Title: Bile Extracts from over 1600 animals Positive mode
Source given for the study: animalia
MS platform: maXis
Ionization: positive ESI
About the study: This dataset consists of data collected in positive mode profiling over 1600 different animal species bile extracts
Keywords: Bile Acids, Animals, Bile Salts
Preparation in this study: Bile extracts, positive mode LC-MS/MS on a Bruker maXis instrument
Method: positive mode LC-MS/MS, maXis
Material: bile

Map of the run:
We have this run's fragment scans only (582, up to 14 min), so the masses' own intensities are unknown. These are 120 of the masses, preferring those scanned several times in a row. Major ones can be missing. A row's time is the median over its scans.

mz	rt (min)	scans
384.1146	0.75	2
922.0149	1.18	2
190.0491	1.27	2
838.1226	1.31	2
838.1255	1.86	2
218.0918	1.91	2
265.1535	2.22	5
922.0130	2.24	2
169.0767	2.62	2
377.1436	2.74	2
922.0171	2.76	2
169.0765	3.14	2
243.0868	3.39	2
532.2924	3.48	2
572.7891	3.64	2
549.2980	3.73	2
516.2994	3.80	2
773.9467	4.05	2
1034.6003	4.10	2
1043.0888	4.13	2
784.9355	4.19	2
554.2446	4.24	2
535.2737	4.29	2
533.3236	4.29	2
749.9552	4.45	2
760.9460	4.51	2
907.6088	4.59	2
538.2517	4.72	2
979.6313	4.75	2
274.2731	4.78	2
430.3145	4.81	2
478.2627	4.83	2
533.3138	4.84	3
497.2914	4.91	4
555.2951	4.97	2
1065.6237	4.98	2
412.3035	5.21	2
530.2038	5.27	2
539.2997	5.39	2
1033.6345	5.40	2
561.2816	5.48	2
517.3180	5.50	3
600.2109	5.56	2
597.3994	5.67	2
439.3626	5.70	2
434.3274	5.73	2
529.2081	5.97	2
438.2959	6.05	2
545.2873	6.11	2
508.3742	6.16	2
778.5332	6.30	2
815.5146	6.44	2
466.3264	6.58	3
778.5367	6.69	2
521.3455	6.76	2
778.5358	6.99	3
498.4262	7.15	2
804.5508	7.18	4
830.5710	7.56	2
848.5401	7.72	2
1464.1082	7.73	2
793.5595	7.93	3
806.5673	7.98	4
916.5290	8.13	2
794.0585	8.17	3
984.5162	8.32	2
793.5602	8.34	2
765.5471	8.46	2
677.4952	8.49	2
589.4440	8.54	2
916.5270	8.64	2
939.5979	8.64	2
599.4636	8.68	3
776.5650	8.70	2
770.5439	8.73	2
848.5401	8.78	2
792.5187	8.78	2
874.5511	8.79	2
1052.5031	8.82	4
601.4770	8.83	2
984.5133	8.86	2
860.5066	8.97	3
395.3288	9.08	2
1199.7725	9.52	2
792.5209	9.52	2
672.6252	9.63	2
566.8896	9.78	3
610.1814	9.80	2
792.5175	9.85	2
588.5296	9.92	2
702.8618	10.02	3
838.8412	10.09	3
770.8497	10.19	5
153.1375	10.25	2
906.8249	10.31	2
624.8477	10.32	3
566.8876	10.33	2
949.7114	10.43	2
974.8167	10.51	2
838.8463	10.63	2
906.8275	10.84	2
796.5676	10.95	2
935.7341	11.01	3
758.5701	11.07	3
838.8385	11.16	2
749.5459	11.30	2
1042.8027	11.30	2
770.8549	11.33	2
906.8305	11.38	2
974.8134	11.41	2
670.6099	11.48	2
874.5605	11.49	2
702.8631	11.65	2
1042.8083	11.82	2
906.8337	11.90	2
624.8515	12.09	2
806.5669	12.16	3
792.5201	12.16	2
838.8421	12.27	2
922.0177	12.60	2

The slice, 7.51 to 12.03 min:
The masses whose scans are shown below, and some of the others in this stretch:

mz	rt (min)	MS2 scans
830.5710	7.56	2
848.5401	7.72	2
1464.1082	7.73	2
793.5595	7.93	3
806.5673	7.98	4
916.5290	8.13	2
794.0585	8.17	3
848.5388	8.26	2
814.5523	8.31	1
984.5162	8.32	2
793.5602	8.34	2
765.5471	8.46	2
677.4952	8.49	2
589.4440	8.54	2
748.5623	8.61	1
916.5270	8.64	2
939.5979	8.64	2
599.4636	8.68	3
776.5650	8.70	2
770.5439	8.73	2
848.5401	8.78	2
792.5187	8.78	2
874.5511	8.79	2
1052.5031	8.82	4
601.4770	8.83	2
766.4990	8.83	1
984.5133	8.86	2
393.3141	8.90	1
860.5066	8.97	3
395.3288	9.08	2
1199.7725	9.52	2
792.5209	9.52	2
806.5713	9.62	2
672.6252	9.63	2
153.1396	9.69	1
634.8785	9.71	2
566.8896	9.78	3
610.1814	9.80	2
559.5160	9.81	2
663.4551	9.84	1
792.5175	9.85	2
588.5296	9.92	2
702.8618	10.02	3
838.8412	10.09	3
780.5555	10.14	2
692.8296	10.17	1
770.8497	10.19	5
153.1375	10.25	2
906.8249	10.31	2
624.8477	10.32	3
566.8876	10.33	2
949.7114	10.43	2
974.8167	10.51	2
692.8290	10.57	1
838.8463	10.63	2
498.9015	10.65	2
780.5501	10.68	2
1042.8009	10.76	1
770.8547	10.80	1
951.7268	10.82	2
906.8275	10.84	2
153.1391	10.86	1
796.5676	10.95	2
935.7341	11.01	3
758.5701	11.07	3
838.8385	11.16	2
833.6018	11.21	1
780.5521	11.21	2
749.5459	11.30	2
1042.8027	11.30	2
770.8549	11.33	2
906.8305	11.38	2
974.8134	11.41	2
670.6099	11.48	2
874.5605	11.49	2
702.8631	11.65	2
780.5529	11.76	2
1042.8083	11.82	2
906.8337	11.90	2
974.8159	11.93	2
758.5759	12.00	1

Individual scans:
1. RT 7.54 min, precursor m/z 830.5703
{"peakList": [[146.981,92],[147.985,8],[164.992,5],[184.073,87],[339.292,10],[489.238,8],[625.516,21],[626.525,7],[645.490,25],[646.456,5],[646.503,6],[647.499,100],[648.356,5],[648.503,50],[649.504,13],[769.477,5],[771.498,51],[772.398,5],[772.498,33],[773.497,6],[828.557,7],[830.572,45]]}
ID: Lipid PC 38:5 (C46H82NO8P, [M+Na]+); chains and positions are not fixed.
Peak formulas, by exact mass:
830.572: precursor
771.498: C43H73NaO8P+
489.238: C25H39NaO6P+
164.992: C2H7NaO5P+
146.981: C2H5NaO4P+

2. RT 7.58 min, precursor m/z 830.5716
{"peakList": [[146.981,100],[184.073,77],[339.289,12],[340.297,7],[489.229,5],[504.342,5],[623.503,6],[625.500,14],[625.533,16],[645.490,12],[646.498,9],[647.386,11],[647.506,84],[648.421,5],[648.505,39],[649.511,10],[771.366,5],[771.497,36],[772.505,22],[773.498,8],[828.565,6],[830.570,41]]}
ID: Lipid PC 38:5 (C46H82NO8P, [M+Na]+); chains and positions are not fixed.
Peak formulas, by exact mass:
830.570: precursor
771.497: C43H73NaO8P+
146.981: C2H5NaO4P+

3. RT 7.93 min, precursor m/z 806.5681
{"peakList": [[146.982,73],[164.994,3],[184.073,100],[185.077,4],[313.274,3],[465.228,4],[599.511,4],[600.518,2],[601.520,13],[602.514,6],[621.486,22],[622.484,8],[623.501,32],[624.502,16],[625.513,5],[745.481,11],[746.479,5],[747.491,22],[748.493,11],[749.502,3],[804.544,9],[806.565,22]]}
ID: C46H81NO8P+; most likely C46H80NO8P as [M+H]+. No structure assigned. Class: Glycerophospholipids.
Peak formulas, by exact mass:
806.565: precursor
747.491: C43H72O8P+
602.514: C38H68NO4+
601.520: C39H69O4+
184.073: C5H15NO4P+

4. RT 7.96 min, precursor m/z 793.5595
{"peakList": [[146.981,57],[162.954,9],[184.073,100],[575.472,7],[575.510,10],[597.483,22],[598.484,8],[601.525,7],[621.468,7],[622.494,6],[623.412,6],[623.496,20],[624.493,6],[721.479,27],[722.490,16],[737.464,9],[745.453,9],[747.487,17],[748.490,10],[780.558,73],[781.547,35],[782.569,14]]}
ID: Tentatively the lipid PE 40:6 (C45H78NO8P, [M+H]+). What was isolated is the M+1 isotope of that ion.

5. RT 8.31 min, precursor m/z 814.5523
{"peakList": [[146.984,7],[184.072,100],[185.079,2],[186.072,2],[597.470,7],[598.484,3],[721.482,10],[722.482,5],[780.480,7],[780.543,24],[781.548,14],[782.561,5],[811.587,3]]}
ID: Best ion formula, uncertain: C42H82NNaO10P+. This ion alone may not settle the call.
Peak formulas, by exact mass:
146.984: C4H4O4P+

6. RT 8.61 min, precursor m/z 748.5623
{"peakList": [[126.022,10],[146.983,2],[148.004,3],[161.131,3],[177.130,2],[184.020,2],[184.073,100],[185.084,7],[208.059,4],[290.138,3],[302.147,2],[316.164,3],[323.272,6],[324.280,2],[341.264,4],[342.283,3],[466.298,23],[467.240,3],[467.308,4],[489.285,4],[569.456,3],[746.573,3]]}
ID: Tentatively the lipid LPC 36:5 (C44H80NO7P, [M+H-H2O]+).
Peak formulas, by exact mass:
184.073: C5H15NO4P+

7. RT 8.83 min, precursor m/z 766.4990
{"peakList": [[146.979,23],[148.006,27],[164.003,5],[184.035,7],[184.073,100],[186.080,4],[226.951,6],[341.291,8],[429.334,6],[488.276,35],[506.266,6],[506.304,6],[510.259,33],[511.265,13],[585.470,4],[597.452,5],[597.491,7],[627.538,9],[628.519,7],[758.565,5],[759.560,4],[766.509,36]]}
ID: Tentatively the lipid PC 34:6;O (C42H72NO9P, [M+H]+).
Peak formulas, by exact mass:
766.509: precursor
627.538: C41H71O4+
597.491: C39H65O4+
510.259: C26H41NO7P+
506.304: C28H45NO5P+
506.266: C27H41NO6P+
488.276: C24H43NO7P+
429.334: C28H45O3+
184.073: C5H15NO4P+
184.035: C4H11NO5P+

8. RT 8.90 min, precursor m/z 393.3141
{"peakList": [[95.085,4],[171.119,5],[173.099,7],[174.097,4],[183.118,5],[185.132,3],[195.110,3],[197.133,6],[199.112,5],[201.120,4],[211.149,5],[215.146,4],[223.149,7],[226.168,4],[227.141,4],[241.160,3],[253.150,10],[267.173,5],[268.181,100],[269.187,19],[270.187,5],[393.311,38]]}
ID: Candidate ion formulas, none certain: C28H41O+ 0.73. If C28H41O+: fragments: 269.187 C19H25O+, 267.173 C19H23O+, 227.141 C16H19O+, 223.149 C17H19+, 211.149 C16H19+, 199.112 C14H15O+, 197.133 C15H17+, 183.118 C14H15+. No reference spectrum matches.

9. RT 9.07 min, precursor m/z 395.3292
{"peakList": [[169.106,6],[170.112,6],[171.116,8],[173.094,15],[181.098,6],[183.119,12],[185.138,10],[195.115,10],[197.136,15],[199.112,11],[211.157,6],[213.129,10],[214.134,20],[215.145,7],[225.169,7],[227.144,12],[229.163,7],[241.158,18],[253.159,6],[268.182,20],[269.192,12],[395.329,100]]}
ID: Ion formula C28H43O+; adduct and structure open. Class: Steroids and steroid derivatives.
Peak formulas, by exact mass:
395.329: precursor
269.192: C19H25O+
253.159: C18H21O+
241.158: C17H21O+
227.144: C16H19O+
215.145: C15H19O+
213.129: C15H17O+
199.112: C14H15O+
195.115: C15H15+
173.094: C12H13O+
171.116: C13H15+

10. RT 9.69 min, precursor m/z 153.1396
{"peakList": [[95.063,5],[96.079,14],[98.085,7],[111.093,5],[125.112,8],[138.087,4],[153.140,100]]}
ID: Ion formula C9H17N2+; adduct and structure open. Class: Azepanes.
Peak formulas, by exact mass:
153.140: precursor
111.093: C6H11N2+
96.079: C6H10N+

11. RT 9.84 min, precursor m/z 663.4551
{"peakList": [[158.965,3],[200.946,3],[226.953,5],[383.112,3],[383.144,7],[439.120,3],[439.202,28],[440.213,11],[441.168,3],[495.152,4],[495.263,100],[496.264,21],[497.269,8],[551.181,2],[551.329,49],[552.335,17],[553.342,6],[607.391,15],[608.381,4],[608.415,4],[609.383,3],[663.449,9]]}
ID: [M+H]+ of C42H63O4P. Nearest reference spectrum Tris(2,4-di-tert-butylphenyl)phosphate, CC(C)(C)c1ccc(OP(=O)(Oc2ccc(C(C)(C)C)cc2C(C)(C)C)Oc2ccc(C(C)(C)C)cc2C(C)(C)C)c(C(C)(C)C)c1; the fit is partial, so an isomer is as likely. Compound class: Organic phosphoric acids and derivatives.
Peak formulas, by exact mass:
663.449: precursor
607.391: C38H56O4P+
551.329: C34H48O4P+
495.263: C30H40O4P+
439.202: C26H32O4P+
383.144: C22H24O4P+

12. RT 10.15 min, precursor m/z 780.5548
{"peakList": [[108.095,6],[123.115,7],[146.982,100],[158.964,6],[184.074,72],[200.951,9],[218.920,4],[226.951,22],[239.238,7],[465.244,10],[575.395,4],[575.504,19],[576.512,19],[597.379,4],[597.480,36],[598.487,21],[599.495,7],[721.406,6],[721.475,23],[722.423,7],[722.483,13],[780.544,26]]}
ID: Tentatively the lipid PC 34:2 (C42H80NO8P, [M+Na]+).
Peak formulas, by exact mass:
780.544: precursor
721.475: C39H71NaO8P+
239.238: C16H31O+
146.982: C2H5NaO4P+

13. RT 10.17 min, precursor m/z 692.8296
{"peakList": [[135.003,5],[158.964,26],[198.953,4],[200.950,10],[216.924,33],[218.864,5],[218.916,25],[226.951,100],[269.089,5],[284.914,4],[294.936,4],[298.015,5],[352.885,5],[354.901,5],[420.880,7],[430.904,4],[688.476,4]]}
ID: Reads as inorganic or metal-containing ion.

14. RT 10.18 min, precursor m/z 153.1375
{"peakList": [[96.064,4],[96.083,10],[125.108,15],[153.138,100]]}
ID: Ion formula C9H17N2+; adduct and structure open.
Peak formulas, by exact mass:
153.138: precursor
125.108: C7H13N2+

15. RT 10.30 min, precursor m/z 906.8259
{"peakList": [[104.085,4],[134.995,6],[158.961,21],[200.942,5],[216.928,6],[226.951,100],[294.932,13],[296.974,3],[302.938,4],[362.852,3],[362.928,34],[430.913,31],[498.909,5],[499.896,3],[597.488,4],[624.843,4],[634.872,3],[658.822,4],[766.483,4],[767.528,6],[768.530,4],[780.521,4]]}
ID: Reads as salt cluster ion.

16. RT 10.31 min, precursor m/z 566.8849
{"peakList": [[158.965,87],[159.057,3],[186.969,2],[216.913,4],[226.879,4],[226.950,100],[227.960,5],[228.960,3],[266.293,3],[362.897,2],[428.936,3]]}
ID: Reads as salt cluster ion.

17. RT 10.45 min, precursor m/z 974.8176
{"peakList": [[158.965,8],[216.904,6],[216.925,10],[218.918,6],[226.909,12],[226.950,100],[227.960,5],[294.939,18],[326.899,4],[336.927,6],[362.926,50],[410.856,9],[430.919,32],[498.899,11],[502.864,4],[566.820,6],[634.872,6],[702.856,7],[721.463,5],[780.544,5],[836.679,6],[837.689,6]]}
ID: Best ion formula, uncertain: C63H108NO6+. A better scan would help confirm this. Much of the strong signal is not assigned to this ion.

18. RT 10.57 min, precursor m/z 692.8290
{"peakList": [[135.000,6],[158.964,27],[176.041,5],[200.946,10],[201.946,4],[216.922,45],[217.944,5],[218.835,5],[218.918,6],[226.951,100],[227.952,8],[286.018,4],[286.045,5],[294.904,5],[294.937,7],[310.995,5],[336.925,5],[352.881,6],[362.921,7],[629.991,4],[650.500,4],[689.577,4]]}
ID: Reads as inorganic or metal-containing ion.

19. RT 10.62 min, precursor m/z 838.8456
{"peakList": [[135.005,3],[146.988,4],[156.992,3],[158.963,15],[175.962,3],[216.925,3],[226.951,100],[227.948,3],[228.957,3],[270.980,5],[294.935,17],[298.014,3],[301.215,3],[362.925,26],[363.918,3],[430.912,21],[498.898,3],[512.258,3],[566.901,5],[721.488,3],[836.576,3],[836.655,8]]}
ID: Likely salt cluster ion: C12H8O20F6Na11+.

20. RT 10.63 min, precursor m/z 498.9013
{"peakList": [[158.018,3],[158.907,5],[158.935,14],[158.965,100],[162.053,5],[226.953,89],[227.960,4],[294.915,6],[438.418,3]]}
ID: Reads as salt cluster ion.

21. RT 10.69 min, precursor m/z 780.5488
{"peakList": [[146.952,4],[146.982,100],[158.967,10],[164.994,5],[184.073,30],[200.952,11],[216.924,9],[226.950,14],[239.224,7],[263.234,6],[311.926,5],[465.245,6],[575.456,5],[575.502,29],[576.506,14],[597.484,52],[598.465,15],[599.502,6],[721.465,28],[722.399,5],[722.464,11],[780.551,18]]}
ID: Best ion formula, uncertain: C44H79NO8P+.

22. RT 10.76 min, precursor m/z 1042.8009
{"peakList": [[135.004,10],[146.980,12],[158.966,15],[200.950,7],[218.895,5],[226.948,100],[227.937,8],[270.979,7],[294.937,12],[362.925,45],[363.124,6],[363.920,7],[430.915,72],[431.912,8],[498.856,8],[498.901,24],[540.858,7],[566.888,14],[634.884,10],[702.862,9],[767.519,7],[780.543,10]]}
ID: Reads as salt cluster ion.

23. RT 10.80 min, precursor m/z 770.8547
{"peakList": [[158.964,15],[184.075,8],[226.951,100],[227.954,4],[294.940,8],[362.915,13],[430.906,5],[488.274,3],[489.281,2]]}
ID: Reads as salt cluster ion.

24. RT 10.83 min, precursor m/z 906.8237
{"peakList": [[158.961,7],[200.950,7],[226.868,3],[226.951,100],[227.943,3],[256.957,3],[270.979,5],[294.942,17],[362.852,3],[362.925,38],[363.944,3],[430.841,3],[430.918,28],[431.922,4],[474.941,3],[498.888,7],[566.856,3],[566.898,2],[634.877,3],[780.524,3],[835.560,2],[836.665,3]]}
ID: Reads as salt cluster ion.

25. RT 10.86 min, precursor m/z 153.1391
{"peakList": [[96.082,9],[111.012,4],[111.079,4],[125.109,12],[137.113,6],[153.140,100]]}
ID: Ion formula C9H17N2+; adduct and structure open.

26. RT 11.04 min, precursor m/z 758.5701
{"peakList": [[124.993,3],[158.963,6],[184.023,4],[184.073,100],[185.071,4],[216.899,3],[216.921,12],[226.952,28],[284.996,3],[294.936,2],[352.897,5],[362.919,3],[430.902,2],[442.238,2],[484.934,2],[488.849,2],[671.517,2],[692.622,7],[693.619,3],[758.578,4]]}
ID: Fragments are those of a phosphatidylcholine. Mass fits PC 34:2, C42H80NO8P, as [M+H]+. Only the total of carbons and double bonds is known.
Peak formulas, by exact mass:
184.073: C5H15NO4P+

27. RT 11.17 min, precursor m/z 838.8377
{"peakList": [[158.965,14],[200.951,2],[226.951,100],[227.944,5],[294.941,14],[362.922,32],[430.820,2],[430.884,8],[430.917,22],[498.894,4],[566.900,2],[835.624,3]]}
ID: Reads as salt cluster ion.

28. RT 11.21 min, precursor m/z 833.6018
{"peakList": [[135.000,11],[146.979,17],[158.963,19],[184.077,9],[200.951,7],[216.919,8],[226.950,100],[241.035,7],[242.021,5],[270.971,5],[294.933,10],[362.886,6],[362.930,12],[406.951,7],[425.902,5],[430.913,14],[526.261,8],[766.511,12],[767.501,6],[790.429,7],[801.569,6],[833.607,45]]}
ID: Best ion formula, uncertain: C44H86N2O10P+. This ion alone may not settle the call.
Peak formulas, by exact mass:
833.607: precursor
801.569: C43H82N2O9P+
184.077: C12H10NO+

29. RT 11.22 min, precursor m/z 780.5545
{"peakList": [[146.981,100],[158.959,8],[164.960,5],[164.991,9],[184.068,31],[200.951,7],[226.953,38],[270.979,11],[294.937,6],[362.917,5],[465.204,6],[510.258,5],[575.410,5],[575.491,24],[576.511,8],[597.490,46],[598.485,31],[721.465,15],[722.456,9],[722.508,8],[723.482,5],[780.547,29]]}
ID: Probably PC 34:2, C42H80NO8P, as [M+Na]+. This ion alone may not settle the call.
Peak formulas, by exact mass:
780.547: precursor
510.258: C24H42NNaO7P+
164.991: C2H7NaO5P+
164.960: C3H2O6P+
146.981: C2H5NaO4P+

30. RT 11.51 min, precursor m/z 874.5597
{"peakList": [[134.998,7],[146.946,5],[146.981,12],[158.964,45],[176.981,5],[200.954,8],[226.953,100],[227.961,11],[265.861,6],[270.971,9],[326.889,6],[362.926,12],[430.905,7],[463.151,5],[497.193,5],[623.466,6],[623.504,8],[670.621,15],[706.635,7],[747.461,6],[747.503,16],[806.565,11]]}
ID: Best ion formula, uncertain: C47H82NNaO10P+. This ion alone may not settle the call. Much of the strong signal is not assigned to this ion.

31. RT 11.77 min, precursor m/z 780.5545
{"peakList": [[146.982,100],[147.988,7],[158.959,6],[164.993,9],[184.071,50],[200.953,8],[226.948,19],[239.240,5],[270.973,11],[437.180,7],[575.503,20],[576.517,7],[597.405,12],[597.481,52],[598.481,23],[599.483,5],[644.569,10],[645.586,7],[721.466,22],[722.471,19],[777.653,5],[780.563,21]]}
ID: Probably PC 36:5, C44H78NO8P, as [M+H]+.
Peak formulas, by exact mass:
722.471: C40H69NO8P+
645.586: C42H77O4+
575.503: C37H67O4+
164.993: C4H6O5P+
146.982: C4H4O4P+

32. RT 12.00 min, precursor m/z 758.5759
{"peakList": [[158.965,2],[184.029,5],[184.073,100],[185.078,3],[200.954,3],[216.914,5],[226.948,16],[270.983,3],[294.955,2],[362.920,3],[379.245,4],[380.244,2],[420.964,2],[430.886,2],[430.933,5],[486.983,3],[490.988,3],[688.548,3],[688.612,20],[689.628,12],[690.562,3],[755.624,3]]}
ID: Tentatively the lipid PC 34:2 (C42H80NO8P, [M+H]+). A better scan would help confirm this.
Peak formulas, by exact mass:
184.073: C5H15NO4P+

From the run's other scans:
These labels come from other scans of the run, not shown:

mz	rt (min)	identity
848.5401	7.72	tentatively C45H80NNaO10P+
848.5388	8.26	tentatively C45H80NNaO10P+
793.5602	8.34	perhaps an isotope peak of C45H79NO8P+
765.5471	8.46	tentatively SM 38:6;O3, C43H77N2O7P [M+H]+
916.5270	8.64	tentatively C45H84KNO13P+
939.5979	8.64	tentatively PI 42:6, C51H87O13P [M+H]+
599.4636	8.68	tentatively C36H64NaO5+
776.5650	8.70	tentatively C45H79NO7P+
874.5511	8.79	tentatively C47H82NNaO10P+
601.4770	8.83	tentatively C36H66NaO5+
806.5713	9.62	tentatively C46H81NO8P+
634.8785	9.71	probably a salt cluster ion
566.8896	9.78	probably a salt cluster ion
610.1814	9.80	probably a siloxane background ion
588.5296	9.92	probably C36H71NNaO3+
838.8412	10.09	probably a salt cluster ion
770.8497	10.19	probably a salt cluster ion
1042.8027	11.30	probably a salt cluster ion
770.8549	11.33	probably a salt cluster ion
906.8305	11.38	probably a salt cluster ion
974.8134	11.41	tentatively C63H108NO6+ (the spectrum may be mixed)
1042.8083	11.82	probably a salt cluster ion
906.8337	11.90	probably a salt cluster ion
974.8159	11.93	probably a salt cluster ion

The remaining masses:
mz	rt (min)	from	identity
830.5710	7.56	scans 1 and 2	PC 38:5, C46H82NO8P [M+Na]+
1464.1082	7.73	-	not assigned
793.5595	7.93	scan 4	perhaps an isotope peak of C45H79NO8P+
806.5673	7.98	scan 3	probably C46H80NO8P [M+H]+
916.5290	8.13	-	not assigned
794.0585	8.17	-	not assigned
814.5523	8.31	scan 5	tentatively C42H82NNaO10P+
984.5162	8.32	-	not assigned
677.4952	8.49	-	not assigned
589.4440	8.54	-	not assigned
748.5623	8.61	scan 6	tentatively LPC 36:5, C44H80NO7P [M+H-H2O]+
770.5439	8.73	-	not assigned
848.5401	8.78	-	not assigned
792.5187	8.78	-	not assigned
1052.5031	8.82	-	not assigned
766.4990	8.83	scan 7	tentatively PC 34:6;O, C42H72NO9P [M+H]+
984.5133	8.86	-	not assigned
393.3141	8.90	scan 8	not assigned
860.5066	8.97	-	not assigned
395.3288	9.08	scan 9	C28H43O+
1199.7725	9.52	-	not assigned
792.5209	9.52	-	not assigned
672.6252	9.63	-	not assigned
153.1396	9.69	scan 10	C9H17N2+
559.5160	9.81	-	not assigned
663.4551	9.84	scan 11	tentatively Tris(2,4-di-tert-butylphenyl)phosphate or an isomer, C42H63O4P [M+H]+, usually a lab contaminant
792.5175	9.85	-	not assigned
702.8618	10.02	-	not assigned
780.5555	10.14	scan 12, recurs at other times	tentatively PC 34:2, C42H80NO8P [M+Na]+ (perhaps background, or a peak's tail)
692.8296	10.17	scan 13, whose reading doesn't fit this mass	not assigned
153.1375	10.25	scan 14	C9H17N2+
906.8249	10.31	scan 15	probably a salt cluster ion
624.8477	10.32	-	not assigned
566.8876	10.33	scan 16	probably a salt cluster ion
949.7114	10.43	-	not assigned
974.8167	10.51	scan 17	tentatively C63H108NO6+ (the spectrum may be mixed)
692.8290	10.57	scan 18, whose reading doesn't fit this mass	not assigned
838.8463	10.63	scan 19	probably a salt cluster ion
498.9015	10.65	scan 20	probably a salt cluster ion
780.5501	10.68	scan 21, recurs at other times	tentatively C44H79NO8P+ (perhaps background, or a peak's tail)
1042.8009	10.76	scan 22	probably a salt cluster ion
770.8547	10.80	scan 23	probably a salt cluster ion
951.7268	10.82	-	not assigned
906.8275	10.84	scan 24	probably a salt cluster ion
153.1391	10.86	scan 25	probably C9H17N2+
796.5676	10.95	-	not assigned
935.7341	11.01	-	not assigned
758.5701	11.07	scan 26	PC 34:2, C42H80NO8P [M+H]+
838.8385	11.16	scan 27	probably a salt cluster ion
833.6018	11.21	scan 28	tentatively C44H86N2O10P+
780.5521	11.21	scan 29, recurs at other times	likely PC 34:2, C42H80NO8P [M+Na]+ (perhaps background, or a peak's tail)
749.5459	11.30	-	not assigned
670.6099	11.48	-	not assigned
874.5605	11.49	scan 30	tentatively C47H82NNaO10P+ (the spectrum may be mixed)
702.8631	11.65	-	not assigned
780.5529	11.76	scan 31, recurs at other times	likely PC 36:5, C44H78NO8P [M+H]+ (perhaps background, or a peak's tail)
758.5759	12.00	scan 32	tentatively PC 34:2, C42H80NO8P [M+H]+